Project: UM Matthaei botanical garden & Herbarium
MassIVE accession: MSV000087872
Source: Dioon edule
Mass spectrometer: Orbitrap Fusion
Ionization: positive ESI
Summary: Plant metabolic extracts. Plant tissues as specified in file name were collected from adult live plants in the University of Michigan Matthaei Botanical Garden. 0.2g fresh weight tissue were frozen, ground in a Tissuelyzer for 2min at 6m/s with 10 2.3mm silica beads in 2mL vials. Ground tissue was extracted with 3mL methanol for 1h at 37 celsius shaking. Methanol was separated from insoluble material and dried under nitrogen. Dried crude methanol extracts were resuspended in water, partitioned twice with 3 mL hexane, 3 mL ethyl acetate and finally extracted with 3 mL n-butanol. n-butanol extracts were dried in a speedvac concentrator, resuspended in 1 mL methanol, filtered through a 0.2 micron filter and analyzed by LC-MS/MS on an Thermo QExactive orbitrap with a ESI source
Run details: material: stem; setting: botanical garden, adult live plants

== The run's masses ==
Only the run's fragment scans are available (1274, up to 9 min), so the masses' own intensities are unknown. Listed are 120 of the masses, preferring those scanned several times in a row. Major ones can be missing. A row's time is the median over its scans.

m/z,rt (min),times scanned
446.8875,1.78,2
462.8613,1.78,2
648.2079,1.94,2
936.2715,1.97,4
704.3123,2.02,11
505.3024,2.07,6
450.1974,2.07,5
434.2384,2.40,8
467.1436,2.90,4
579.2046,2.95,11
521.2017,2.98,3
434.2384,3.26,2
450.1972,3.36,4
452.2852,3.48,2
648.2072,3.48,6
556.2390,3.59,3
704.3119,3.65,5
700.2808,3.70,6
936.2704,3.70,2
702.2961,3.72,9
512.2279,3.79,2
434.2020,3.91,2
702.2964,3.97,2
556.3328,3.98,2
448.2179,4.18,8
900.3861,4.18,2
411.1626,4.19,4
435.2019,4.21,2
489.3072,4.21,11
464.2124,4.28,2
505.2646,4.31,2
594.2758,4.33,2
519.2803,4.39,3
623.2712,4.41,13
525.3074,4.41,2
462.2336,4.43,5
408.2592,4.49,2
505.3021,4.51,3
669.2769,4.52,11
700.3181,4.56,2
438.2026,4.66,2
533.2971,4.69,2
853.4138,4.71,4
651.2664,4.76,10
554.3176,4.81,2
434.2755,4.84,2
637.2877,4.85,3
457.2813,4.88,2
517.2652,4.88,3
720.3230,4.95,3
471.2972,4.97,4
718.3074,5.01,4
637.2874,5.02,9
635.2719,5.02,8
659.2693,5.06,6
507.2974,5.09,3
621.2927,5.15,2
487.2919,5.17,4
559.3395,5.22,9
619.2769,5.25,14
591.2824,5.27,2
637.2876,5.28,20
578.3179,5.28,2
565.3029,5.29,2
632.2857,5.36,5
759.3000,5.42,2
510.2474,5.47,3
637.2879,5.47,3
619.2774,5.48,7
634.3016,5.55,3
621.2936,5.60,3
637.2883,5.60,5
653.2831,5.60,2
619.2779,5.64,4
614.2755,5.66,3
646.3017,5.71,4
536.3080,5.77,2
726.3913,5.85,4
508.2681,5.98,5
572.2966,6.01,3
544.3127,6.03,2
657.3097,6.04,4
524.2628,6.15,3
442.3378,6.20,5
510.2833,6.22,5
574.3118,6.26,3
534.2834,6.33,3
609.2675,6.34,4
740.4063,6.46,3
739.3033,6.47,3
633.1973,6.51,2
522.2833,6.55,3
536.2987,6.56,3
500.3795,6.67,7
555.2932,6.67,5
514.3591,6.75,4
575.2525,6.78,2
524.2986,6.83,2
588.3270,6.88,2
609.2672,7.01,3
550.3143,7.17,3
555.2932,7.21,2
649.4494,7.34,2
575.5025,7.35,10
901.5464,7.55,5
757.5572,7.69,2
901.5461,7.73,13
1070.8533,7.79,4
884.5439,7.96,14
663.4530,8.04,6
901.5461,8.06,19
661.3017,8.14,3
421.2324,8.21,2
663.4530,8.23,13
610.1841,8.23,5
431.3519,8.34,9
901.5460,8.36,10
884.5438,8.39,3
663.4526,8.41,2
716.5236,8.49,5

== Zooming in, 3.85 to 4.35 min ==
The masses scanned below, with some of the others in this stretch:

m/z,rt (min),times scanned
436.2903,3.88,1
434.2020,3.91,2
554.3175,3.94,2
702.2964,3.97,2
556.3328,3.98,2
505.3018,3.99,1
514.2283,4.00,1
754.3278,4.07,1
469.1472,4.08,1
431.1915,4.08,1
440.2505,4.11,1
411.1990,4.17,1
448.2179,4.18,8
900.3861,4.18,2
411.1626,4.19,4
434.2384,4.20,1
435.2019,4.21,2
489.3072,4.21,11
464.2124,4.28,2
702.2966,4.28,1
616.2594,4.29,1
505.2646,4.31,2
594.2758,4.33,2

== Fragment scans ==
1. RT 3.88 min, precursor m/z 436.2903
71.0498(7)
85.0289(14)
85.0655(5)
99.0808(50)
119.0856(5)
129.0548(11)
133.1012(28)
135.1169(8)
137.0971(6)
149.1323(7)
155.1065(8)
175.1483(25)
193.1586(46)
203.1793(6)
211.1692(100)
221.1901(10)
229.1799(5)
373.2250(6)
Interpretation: Best ion formula, uncertain: C21H42NO8+.
Assigned peaks: 71.0498 C4H7O+; 85.0289 C4H5O2+; 85.0655 C5H9O+; 99.0808 C6H11O+; 119.0856 C9H11+; 129.0548 C6H9O3+; 133.1012 C10H13+; 135.1169 C10H15+; 137.0971 C9H13O+; 149.1323 C11H17+; 155.1065 C9H15O2+; 175.1483 C13H19+; 193.1586 C13H21O+; 203.1793 C15H23+; 211.1692 C13H23O2+; 221.1901 C15H25O+; 229.1799 C13H25O3+

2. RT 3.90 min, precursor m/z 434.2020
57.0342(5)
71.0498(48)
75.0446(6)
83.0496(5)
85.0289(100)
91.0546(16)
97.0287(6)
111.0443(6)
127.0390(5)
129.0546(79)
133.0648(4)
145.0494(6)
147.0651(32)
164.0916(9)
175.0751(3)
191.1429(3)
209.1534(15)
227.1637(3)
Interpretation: C19H32NO10+; most likely C19H28O10 as [M+NH4]+. No structure assigned. Class: Organooxygen compounds.
Assigned peaks: 57.0342 C3H5O+; 71.0498 C4H7O+; 75.0446 C3H7O2+; 83.0496 C5H7O+; 85.0289 C4H5O2+; 91.0546 C7H7+; 97.0287 C5H5O2+; 111.0443 C6H7O2+; 127.0390 C6H7O3+; 129.0546 C6H9O3+; 133.0648 C9H9O+; 145.0494 C6H9O4+; 147.0651 C6H11O4+; 164.0916 C6H14NO4+; 209.1534 C13H21O2+
Ranked candidates for C19H28O10 [M+NH4]+: hydrangeifolin I, CC1OC(OCC2OC(OCc3ccccc3)C(O)C(O)C2O)C(O)C(O)C1O, p=15%; CC1OC(OC2C(OCc3ccccc3)OC(CO)C(O)C2O)C(O)C(O)C1O, p=12%; none of these, p=73%

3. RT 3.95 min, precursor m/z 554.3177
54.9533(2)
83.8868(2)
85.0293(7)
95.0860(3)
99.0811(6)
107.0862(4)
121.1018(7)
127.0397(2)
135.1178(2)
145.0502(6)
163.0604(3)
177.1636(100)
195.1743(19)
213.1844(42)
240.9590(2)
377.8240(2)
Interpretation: C25H48NO12+; most likely C25H44O12 as [M+NH4]+. No structure assigned.
Assigned peaks: 85.0293 C4H5O2+; 99.0811 C6H11O+; 107.0862 C8H11+; 121.1018 C9H13+; 145.0502 C6H9O4+; 177.1636 C13H21+; 195.1743 C13H23O+; 213.1844 C13H25O2+

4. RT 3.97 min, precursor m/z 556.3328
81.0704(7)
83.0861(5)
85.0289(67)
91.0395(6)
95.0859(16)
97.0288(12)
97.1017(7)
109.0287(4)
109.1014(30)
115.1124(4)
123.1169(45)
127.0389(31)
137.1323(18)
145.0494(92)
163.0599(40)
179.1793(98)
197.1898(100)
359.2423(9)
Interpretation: Tentatively CC(CCC1C(C)CC(OC2OC(CO)C(O)C(O)C2O)CC1(C)C)OC1OC(CO)C(O)C(O)C1O or a related isomer (C25H46O12, [M+NH4]+).
Assigned peaks: 81.0704 C6H9+; 83.0861 C6H11+; 85.0289 C4H5O2+; 91.0395 C3H7O3+; 95.0859 C7H11+; 97.0288 C5H5O2+; 97.1017 C7H13+; 109.0287 C6H5O2+; 109.1014 C8H13+; 123.1169 C9H15+; 127.0389 C6H7O3+; 137.1323 C10H17+; 145.0494 C6H9O4+; 163.0599 C6H11O5+; 179.1793 C13H23+; 197.1898 C13H25O+; 359.2423 C19H35O6+

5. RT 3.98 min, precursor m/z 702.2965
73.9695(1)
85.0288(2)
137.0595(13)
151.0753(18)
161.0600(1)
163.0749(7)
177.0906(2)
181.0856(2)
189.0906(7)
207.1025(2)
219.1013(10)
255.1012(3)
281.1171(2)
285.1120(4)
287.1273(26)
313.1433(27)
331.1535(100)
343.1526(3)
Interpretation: C32H48NO16+; most likely C32H44O16 as [M+NH4]+. No structure assigned.
Assigned peaks: 137.0595 C8H9O2+; 151.0753 C9H11O2+; 163.0749 C10H11O2+; 189.0906 C12H13O2+; 219.1013 C13H15O3+; 285.1120 C17H17O4+; 287.1273 C17H19O4+; 313.1433 C19H21O4+; 331.1535 C19H23O5+

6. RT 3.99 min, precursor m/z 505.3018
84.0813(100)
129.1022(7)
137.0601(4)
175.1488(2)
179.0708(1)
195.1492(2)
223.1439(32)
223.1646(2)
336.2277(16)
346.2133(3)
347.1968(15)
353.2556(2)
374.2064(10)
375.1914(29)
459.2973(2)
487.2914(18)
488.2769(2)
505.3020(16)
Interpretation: Best ion formula, uncertain: C26H41N4O6+.
Assigned peaks: 84.0813 C5H10N+; 129.1022 C6H13N2O+; 137.0601 C8H9O2+; 223.1439 C12H19N2O2+; 336.2277 C18H30N3O3+; 347.1968 C19H27N2O4+; 375.1914 C20H27N2O5+; 487.2914 C26H39N4O5+ loss of H2O; 505.3020 C26H41N4O6+ precursor

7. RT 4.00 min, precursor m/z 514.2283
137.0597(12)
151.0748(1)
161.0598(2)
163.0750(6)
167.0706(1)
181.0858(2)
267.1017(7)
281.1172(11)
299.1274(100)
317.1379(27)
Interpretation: Ion formula C24H36NO11+; adduct and structure open. A better scan would help confirm this. Some main peaks are unassigned, so the spectrum may be mixed.

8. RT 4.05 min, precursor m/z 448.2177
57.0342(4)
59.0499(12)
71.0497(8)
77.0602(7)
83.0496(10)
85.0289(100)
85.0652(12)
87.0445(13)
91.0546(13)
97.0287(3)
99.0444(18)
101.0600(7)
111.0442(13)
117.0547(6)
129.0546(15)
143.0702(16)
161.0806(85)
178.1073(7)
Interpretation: C20H34NO10+; most likely C20H30O10 as [M+NH4]+. No structure assigned. Class: Organooxygen compounds.
Assigned peaks: 57.0342 C3H5O+; 59.0499 C3H7O+; 71.0497 C4H7O+; 77.0602 C3H9O2+; 83.0496 C5H7O+; 85.0289 C4H5O2+; 85.0652 C5H9O+; 87.0445 C4H7O2+; 91.0546 C7H7+; 99.0444 C5H7O2+; 101.0600 C5H9O2+; 111.0442 C6H7O2+; 117.0547 C5H9O3+; 129.0546 C6H9O3+; 143.0702 C7H11O3+; 161.0806 C7H13O4+; 178.1073 C7H16NO4+

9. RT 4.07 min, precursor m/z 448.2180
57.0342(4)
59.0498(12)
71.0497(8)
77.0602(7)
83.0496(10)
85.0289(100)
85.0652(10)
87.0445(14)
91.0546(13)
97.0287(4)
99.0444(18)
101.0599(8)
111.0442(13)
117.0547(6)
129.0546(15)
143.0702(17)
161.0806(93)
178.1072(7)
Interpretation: C20H34NO10+; most likely C20H30O10 as [M+NH4]+. No structure assigned. Class: Organooxygen compounds.
Assigned peaks: 57.0342 C3H5O+; 59.0498 C3H7O+; 71.0497 C4H7O+; 77.0602 C3H9O2+; 83.0496 C5H7O+; 85.0289 C4H5O2+; 85.0652 C5H9O+; 87.0445 C4H7O2+; 91.0546 C7H7+; 99.0444 C5H7O2+; 101.0599 C5H9O2+; 111.0442 C6H7O2+; 117.0547 C5H9O3+; 129.0546 C6H9O3+; 143.0702 C7H11O3+; 161.0806 C7H13O4+; 178.1072 C7H16NO4+

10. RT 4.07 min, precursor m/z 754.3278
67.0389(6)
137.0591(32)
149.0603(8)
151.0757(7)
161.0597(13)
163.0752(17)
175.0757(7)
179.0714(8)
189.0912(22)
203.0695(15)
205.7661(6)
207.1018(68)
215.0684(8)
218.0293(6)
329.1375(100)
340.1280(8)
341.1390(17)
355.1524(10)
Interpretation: Best ion formula, uncertain: C36H52NO16+.
Assigned peaks: 137.0591 C8H9O2+; 149.0603 C9H9O2+; 151.0757 C9H11O2+; 161.0597 C10H9O2+; 163.0752 C10H11O2+; 175.0757 C11H11O2+; 189.0912 C12H13O2+; 203.0695 C12H11O3+; 207.1018 C12H15O3+; 218.0293 C7H8NO7+; 341.1390 C20H21O5+

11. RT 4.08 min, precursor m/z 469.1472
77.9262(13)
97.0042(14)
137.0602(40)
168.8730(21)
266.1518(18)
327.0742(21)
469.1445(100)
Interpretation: Best ion formula, uncertain: C20H30KO10+. Another ion of the same compound would help confirm this.
Assigned peaks: 97.0042 C3H6KO+; 137.0602 C8H9O2+; 266.1518 C15H22O4+•; 469.1445 C20H30KO10+ precursor

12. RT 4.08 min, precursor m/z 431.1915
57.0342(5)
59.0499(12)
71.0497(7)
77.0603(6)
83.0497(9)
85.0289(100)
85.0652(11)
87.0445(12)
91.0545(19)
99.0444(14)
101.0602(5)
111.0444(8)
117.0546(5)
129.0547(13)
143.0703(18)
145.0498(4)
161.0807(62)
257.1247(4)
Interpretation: Best ion formula, uncertain: C20H31O10+.
Assigned peaks: 57.0342 C3H5O+; 59.0499 C3H7O+; 71.0497 C4H7O+; 77.0603 C3H9O2+; 83.0497 C5H7O+; 85.0289 C4H5O2+; 85.0652 C5H9O+; 87.0445 C4H7O2+; 91.0545 C7H7+; 99.0444 C5H7O2+; 101.0602 C5H9O2+; 111.0444 C6H7O2+; 117.0546 C5H9O3+; 129.0547 C6H9O3+; 143.0703 C7H11O3+; 161.0807 C7H13O4+

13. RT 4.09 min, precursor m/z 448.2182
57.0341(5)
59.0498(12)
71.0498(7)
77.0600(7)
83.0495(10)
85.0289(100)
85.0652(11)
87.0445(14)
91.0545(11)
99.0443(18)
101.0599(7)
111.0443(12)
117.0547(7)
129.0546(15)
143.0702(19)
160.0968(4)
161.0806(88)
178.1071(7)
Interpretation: C20H34NO10+; most likely C20H30O10 as [M+NH4]+. No structure assigned.
Assigned peaks: 57.0341 C3H5O+; 59.0498 C3H7O+; 71.0498 C4H7O+; 77.0600 C3H9O2+; 83.0495 C5H7O+; 85.0289 C4H5O2+; 85.0652 C5H9O+; 87.0445 C4H7O2+; 91.0545 C7H7+; 99.0443 C5H7O2+; 101.0599 C5H9O2+; 111.0443 C6H7O2+; 117.0547 C5H9O3+; 129.0546 C6H9O3+; 143.0702 C7H11O3+; 160.0968 C7H14NO3+; 161.0806 C7H13O4+; 178.1071 C7H16NO4+

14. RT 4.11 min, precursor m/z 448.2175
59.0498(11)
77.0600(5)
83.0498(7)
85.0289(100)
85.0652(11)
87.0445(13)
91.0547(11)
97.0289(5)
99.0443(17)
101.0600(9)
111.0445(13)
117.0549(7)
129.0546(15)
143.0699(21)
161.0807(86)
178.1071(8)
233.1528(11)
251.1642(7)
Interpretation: C20H34NO10+; most likely C20H30O10 as [M+NH4]+. No structure assigned. Class: Organooxygen compounds.
Assigned peaks: 59.0498 C3H7O+; 77.0600 C3H9O2+; 83.0498 C5H7O+; 85.0289 C4H5O2+; 85.0652 C5H9O+; 87.0445 C4H7O2+; 91.0547 C7H7+; 97.0289 C5H5O2+; 99.0443 C5H7O2+; 101.0600 C5H9O2+; 111.0445 C6H7O2+; 117.0549 C5H9O3+; 129.0546 C6H9O3+; 143.0699 C7H11O3+; 161.0807 C7H13O4+; 178.1071 C7H16NO4+; 233.1528 C15H21O2+; 251.1642 C15H23O3+

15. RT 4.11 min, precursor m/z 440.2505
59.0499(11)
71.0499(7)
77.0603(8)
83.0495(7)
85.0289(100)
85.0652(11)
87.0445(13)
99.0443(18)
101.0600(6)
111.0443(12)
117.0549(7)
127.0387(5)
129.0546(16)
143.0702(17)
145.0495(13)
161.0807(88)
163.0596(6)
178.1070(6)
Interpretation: Fragments with one fitting formula: 161.0807 C7H13O4+, 145.0495 C6H9O4+, 143.0702 C7H11O3+, 129.0546 C6H9O3+, 127.0387 C6H7O3+, 117.0549 C5H9O3+, 111.0443 C6H7O2+, 101.0600 C5H9O2+, 99.0443 C5H7O2+, 87.0445 C4H7O2+, 85.0652 C5H9O+, 85.0289 C4H5O2+, 83.0495 C5H7O+. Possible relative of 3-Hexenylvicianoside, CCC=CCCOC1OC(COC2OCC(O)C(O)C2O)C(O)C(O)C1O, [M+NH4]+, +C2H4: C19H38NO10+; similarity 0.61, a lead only.

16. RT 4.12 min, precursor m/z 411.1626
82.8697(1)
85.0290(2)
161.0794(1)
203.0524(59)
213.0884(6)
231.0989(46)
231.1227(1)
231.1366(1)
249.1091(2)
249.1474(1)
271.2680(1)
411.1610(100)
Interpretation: C18H28NaO9+; most likely C18H28O9 as [M+Na]+. No structure assigned.
Assigned peaks: 203.0524 C6H12NaO6+; 213.0884 C12H14NaO2+; 231.0989 C12H16NaO3+; 411.1610 C18H28NaO9+ precursor
Ranked candidates for C18H28O9 [M+Na]+: beta-Glucopyranosyl-11-hydroxyjasmonic acid, CC(C=CCC1C(=O)CCC1CC(=O)O)OC1OC(CO)C(O)C(O)C1O, p=7%; CC=CC(CC1C(=O)CCC1CC(=O)O)OC1OC(CO)C(O)C(O)C1O, p=5%; none of these, p=88%

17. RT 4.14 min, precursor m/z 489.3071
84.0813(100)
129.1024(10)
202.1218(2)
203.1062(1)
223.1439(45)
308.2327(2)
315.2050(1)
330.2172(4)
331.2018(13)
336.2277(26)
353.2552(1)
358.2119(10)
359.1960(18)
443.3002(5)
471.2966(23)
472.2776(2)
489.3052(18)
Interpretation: C26H41N4O5+; most likely C26H40N4O5 as [M+H]+. No structure assigned. Class: Carboxylic acids and derivatives.
Assigned peaks: 84.0813 C5H10N+; 129.1024 C6H13N2O+; 223.1439 C12H19N2O2+; 330.2172 C19H28N3O2+; 331.2018 C19H27N2O3+; 336.2277 C18H30N3O3+; 358.2119 C20H28N3O3+; 359.1960 C20H27N2O4+; 471.2966 C26H39N4O4+ loss of H2O; 489.3052 C26H41N4O5+ precursor
Ranked candidates for C26H40N4O5 [M+H]+: CC(C)CC1NC(=O)C(NC(=O)C2CCCN2C)C(C(C)C)Oc2ccc(cc2)C(O)CNC1=O (in silico), p=9%; CCC(C)C1NC(=O)C(NC(=O)C(N)C(C)(O)CC)C(C(C)C)Oc2ccc(cc2)C=CNC1=O (in silico), p=3%; none of these, p=88%

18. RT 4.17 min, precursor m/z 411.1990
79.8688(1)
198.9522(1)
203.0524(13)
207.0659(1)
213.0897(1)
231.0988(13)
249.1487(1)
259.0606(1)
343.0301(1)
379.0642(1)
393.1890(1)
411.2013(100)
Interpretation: C19H32NaO8+; most likely C19H32O8 as [M+Na]+. No structure assigned.
Assigned peaks: 203.0524 C6H12NaO6+; 207.0659 C11H11O4+; 231.0988 C12H16NaO3+; 249.1487 C15H21O3+; 393.1890 C19H30NaO7+ loss of H2O; 411.2013 C19H32NaO8+ precursor

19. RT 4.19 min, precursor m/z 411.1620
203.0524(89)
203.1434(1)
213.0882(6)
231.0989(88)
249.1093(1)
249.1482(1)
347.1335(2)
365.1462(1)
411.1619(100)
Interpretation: C18H28NaO9+; most likely C18H28O9 as [M+Na]+. No structure assigned.
Assigned peaks: 203.0524 C6H12NaO6+; 213.0882 C12H14NaO2+; 231.0989 C12H16NaO3+; 411.1619 C18H28NaO9+ precursor
Ranked candidates for C18H28O9 [M+Na]+: beta-Glucopyranosyl-11-hydroxyjasmonic acid, CC(C=CCC1C(=O)CCC1CC(=O)O)OC1OC(CO)C(O)C(O)C1O, p=7%; CC=CC(CC1C(=O)CCC1CC(=O)O)OC1OC(CO)C(O)C(O)C1O, p=5%; none of these, p=88%

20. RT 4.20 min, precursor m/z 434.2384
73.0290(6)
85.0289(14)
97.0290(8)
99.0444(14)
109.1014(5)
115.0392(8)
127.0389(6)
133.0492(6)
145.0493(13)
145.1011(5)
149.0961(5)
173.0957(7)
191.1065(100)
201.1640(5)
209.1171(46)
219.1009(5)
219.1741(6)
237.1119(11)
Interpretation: C20H36NO9+; most likely C20H32O9 as [M+NH4]+. No structure assigned.
Assigned peaks: 73.0290 C3H5O2+; 85.0289 C4H5O2+; 97.0290 C5H5O2+; 99.0444 C5H7O2+; 109.1014 C8H13+; 115.0392 C5H7O3+; 127.0389 C6H7O3+; 133.0492 C5H9O4+; 145.0493 C6H9O4+; 145.1011 C11H13+; 149.0961 C10H13O+; 173.0957 C12H13O+; 191.1065 C12H15O2+; 201.1640 C15H21+; 209.1171 C12H17O3+; 219.1009 C13H15O3+; 219.1741 C15H23O+; 237.1119 C13H17O4+

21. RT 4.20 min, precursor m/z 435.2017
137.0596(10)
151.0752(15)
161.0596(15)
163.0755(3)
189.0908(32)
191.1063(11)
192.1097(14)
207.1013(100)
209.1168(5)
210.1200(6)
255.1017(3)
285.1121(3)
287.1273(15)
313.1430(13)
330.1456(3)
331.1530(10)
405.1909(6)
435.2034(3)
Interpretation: C23H31O8+; most likely C23H30O8 as [M+H]+. No structure assigned.
Assigned peaks: 137.0596 C8H9O2+; 151.0752 C9H11O2+; 161.0596 C10H9O2+; 189.0908 C12H13O2+; 191.1063 C12H15O2+; 207.1013 C12H15O3+; 209.1168 C12H17O3+; 287.1273 C17H19O4+; 313.1430 C19H21O4+; 405.1909 C22H29O7+ loss of CH2O; 435.2034 C23H31O8+ precursor
Ranked candidates for C23H30O8 [M+H]+: COc1cc(C2Oc3c(OC)cc(CCCO)cc3C2CO)ccc1OC(CO)CO, p=26%; COc1cc(C2Oc3c(OC)cc(CCCO)cc3C2CO)ccc1OC(O)CCO, p=5%; none of these, p=69%

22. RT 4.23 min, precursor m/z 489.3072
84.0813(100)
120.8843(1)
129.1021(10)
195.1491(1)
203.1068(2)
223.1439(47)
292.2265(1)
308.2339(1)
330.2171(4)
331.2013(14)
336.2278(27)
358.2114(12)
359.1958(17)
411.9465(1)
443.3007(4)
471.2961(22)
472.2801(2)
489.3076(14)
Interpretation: C26H41N4O5+; most likely C26H40N4O5 as [M+H]+. No structure assigned. Class: Carboxylic acids and derivatives.
Assigned peaks: 84.0813 C5H10N+; 129.1021 C6H13N2O+; 223.1439 C12H19N2O2+; 331.2013 C19H27N2O3+; 336.2278 C18H30N3O3+; 359.1958 C20H27N2O4+; 471.2961 C26H39N4O4+ loss of H2O; 489.3076 C26H41N4O5+ precursor
Ranked candidates for C26H40N4O5 [M+H]+: CC(C)CC1NC(=O)C(NC(=O)C2CCCN2C)C(C(C)C)Oc2ccc(cc2)C(O)CNC1=O (in silico), p=9%; CCC(C)C1NC(=O)C(NC(=O)C(N)C(C)(O)CC)C(C(C)C)Oc2ccc(cc2)C=CNC1=O (in silico), p=3%; none of these, p=88%

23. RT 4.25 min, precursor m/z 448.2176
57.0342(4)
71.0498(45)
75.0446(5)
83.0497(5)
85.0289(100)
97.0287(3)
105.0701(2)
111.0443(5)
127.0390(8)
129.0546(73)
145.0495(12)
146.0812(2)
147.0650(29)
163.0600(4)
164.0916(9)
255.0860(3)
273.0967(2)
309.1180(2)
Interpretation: Tentatively CC1OC(OC2C(O)C(CO)OC(OCCc3ccccc3)C2O)C(O)C(O)C1O or a related isomer (C20H30O10, [M+NH4]+). Class: Organooxygen compounds.
Assigned peaks: 71.0498 C4H7O+; 75.0446 C3H7O2+; 83.0497 C5H7O+; 85.0289 C4H5O2+; 111.0443 C6H7O2+; 127.0390 C6H7O3+; 129.0546 C6H9O3+; 145.0495 C6H9O4+; 147.0650 C6H11O4+; 164.0916 C6H14NO4+

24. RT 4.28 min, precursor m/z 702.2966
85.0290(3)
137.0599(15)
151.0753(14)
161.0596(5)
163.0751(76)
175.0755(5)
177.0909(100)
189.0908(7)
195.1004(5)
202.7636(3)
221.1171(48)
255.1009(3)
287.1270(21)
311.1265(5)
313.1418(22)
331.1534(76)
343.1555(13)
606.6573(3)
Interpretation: C32H48NO16+; most likely C32H44O16 as [M+NH4]+. No structure assigned.
Assigned peaks: 137.0599 C8H9O2+; 151.0753 C9H11O2+; 161.0596 C10H9O2+; 163.0751 C10H11O2+; 175.0755 C11H11O2+; 177.0909 C11H13O2+; 189.0908 C12H13O2+; 221.1171 C13H17O3+; 287.1270 C17H19O4+; 331.1534 C19H23O5+

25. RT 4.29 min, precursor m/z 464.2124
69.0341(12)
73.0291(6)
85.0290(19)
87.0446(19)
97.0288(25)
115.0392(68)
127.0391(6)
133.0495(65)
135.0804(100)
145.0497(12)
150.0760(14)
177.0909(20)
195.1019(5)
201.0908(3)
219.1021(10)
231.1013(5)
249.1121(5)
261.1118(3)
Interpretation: Tentatively COc1ccc(CCOC2OC(COC3OC(CO)C(O)C3O)C(O)C(O)C2O)cc1 or a related isomer (C20H30O11, [M+NH4]+). Class: Organooxygen compounds.
Assigned peaks: 69.0341 C4H5O+; 73.0291 C3H5O2+; 85.0290 C4H5O2+; 87.0446 C4H7O2+; 97.0288 C5H5O2+; 115.0392 C5H7O3+; 127.0391 C6H7O3+; 133.0495 C5H9O4+; 135.0804 C9H11O+; 145.0497 C6H9O4+; 150.0760 C5H12NO4+; 177.0909 C11H13O2+; 195.1019 C11H15O3+; 219.1021 C13H15O3+; 231.1013 C14H15O3+; 249.1121 C14H17O4+
Ranked candidates for C20H30O11 [M+NH4]+: COc1ccc(CCOC2OC(COC3OC(CO)C(O)C3O)C(O)C(O)C2O)cc1, p=36%; COc1ccc(CCOC2OC(COC3OCC(O)C(O)C3O)C(O)C(O)C2O)cc1, p=4%; none of these, p=60%

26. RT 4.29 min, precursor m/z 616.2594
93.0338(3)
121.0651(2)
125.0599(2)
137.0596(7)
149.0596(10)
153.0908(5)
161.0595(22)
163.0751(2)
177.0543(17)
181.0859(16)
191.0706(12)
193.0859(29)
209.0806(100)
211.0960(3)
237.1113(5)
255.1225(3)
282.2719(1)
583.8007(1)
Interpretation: Tentatively COc1cc(C=CCO)cc(OC)c1OC(CO)C(O)c1cc(OC)c(OC2OC(CO)C(O)C(O)C2O)c(OC)c1 or a related isomer (C28H38O14, [M+NH4]+). Class: Lignan glycosides.
Assigned peaks: 137.0596 C8H9O2+; 149.0596 C9H9O2+; 153.0908 C9H13O2+; 161.0595 C10H9O2+; 177.0543 C10H9O3+; 181.0859 C10H13O3+; 191.0706 C11H11O3+; 193.0859 C11H13O3+; 209.0806 C11H13O4+; 237.1113 C13H17O4+
Ranked candidates for C28H38O14 [M+NH4]+: COc1cc(C=CCO)cc(OC)c1OC(CO)C(O)c1cc(OC)c(OC2OC(CO)C(O)C(O)C2O)c(OC)c1, p=11%; COc1cc(C(O)C(COC2OC(CO)C(O)C(O)C2O)Oc2c(OC)cc(C=CCO)cc2OC)cc(OC)c1O, p=9%; COc1cc(C(O)C(CO)Oc2c(OC)cc(C=CCOC3OC(CO)C(O)C(O)C3O)cc2OC)cc(OC)c1O, p=4%; COc1cc(C(O)C(COC2C(O)OC(CO)C(O)C2O)Oc2c(OC)cc(C=CCO)cc2OC)cc(OC)c1O, p=3%; none of these, p=73%

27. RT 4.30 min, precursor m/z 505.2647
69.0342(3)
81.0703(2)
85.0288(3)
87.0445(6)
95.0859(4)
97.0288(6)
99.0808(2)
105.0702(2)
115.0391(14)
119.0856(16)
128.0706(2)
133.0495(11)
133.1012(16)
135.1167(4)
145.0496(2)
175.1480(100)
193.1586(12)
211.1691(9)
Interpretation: Ion formula C24H41O11+; adduct and structure open.
Assigned peaks: 87.0445 C4H7O2+; 97.0288 C5H5O2+; 115.0391 C5H7O3+; 119.0856 C9H11+; 133.0495 C5H9O4+; 133.1012 C10H13+; 175.1480 C13H19+; 193.1586 C13H21O+; 211.1691 C13H23O2+

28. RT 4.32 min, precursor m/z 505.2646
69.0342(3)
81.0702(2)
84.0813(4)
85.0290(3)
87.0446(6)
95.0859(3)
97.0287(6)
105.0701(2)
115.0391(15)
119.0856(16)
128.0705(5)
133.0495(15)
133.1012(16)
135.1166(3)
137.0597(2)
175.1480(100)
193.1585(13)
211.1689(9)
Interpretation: Ion formula C24H41O11+; adduct and structure open.
Assigned peaks: 87.0446 C4H7O2+; 97.0287 C5H5O2+; 115.0391 C5H7O3+; 119.0856 C9H11+; 133.0495 C5H9O4+; 133.1012 C10H13+; 175.1480 C13H19+; 193.1585 C13H21O+; 211.1689 C13H23O2+

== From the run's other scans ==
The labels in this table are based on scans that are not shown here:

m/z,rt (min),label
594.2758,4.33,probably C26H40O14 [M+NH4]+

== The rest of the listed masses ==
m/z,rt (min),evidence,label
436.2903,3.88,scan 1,tentatively C21H42NO8+
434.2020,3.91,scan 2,probably C19H28O10 [M+NH4]+
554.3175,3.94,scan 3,probably C25H44O12 [M+NH4]+
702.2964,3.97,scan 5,probably C32H44O16 [M+NH4]+
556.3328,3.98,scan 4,"tentatively CC(CCC1C(C)CC(OC2OC(CO)C(O)C(O)C2O)CC1(C)C)OC1OC(CO)C(O)C(O)C1O or an isomer, C25H46O12 [M+NH4]+"
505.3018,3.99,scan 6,tentatively C26H41N4O6+
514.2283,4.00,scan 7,probably C24H36NO11+ (the spectrum may be mixed)
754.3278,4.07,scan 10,tentatively C36H52NO16+
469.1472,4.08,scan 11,tentatively C20H30KO10+
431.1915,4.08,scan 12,tentatively C20H31O10+
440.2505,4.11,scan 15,unknown
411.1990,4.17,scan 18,probably C19H32O8 [M+Na]+
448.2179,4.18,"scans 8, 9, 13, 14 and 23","tentatively CC1OC(OC2C(O)C(CO)OC(OCCc3ccccc3)C2O)C(O)C(O)C1O or an isomer, C20H30O10 [M+NH4]+"
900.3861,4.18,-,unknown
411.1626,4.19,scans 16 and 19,probably C18H28O9 [M+Na]+
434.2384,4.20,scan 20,probably C20H32O9 [M+NH4]+
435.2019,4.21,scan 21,probably C23H30O8 [M+H]+
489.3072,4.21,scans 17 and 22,probably C26H40N4O5 [M+H]+
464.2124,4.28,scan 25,"tentatively COc1ccc(CCOC2OC(COC3OC(CO)C(O)C3O)C(O)C(O)C2O)cc1 or an isomer, C20H30O11 [M+NH4]+"
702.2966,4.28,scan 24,probably C32H44O16 [M+NH4]+
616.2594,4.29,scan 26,"tentatively COc1cc(C=CCO)cc(OC)c1OC(CO)C(O)c1cc(OC)c(OC2OC(CO)C(O)C(O)C2O)c(OC)c1 or an isomer, C28H38O14 [M+NH4]+"
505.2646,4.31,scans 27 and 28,C24H41O11+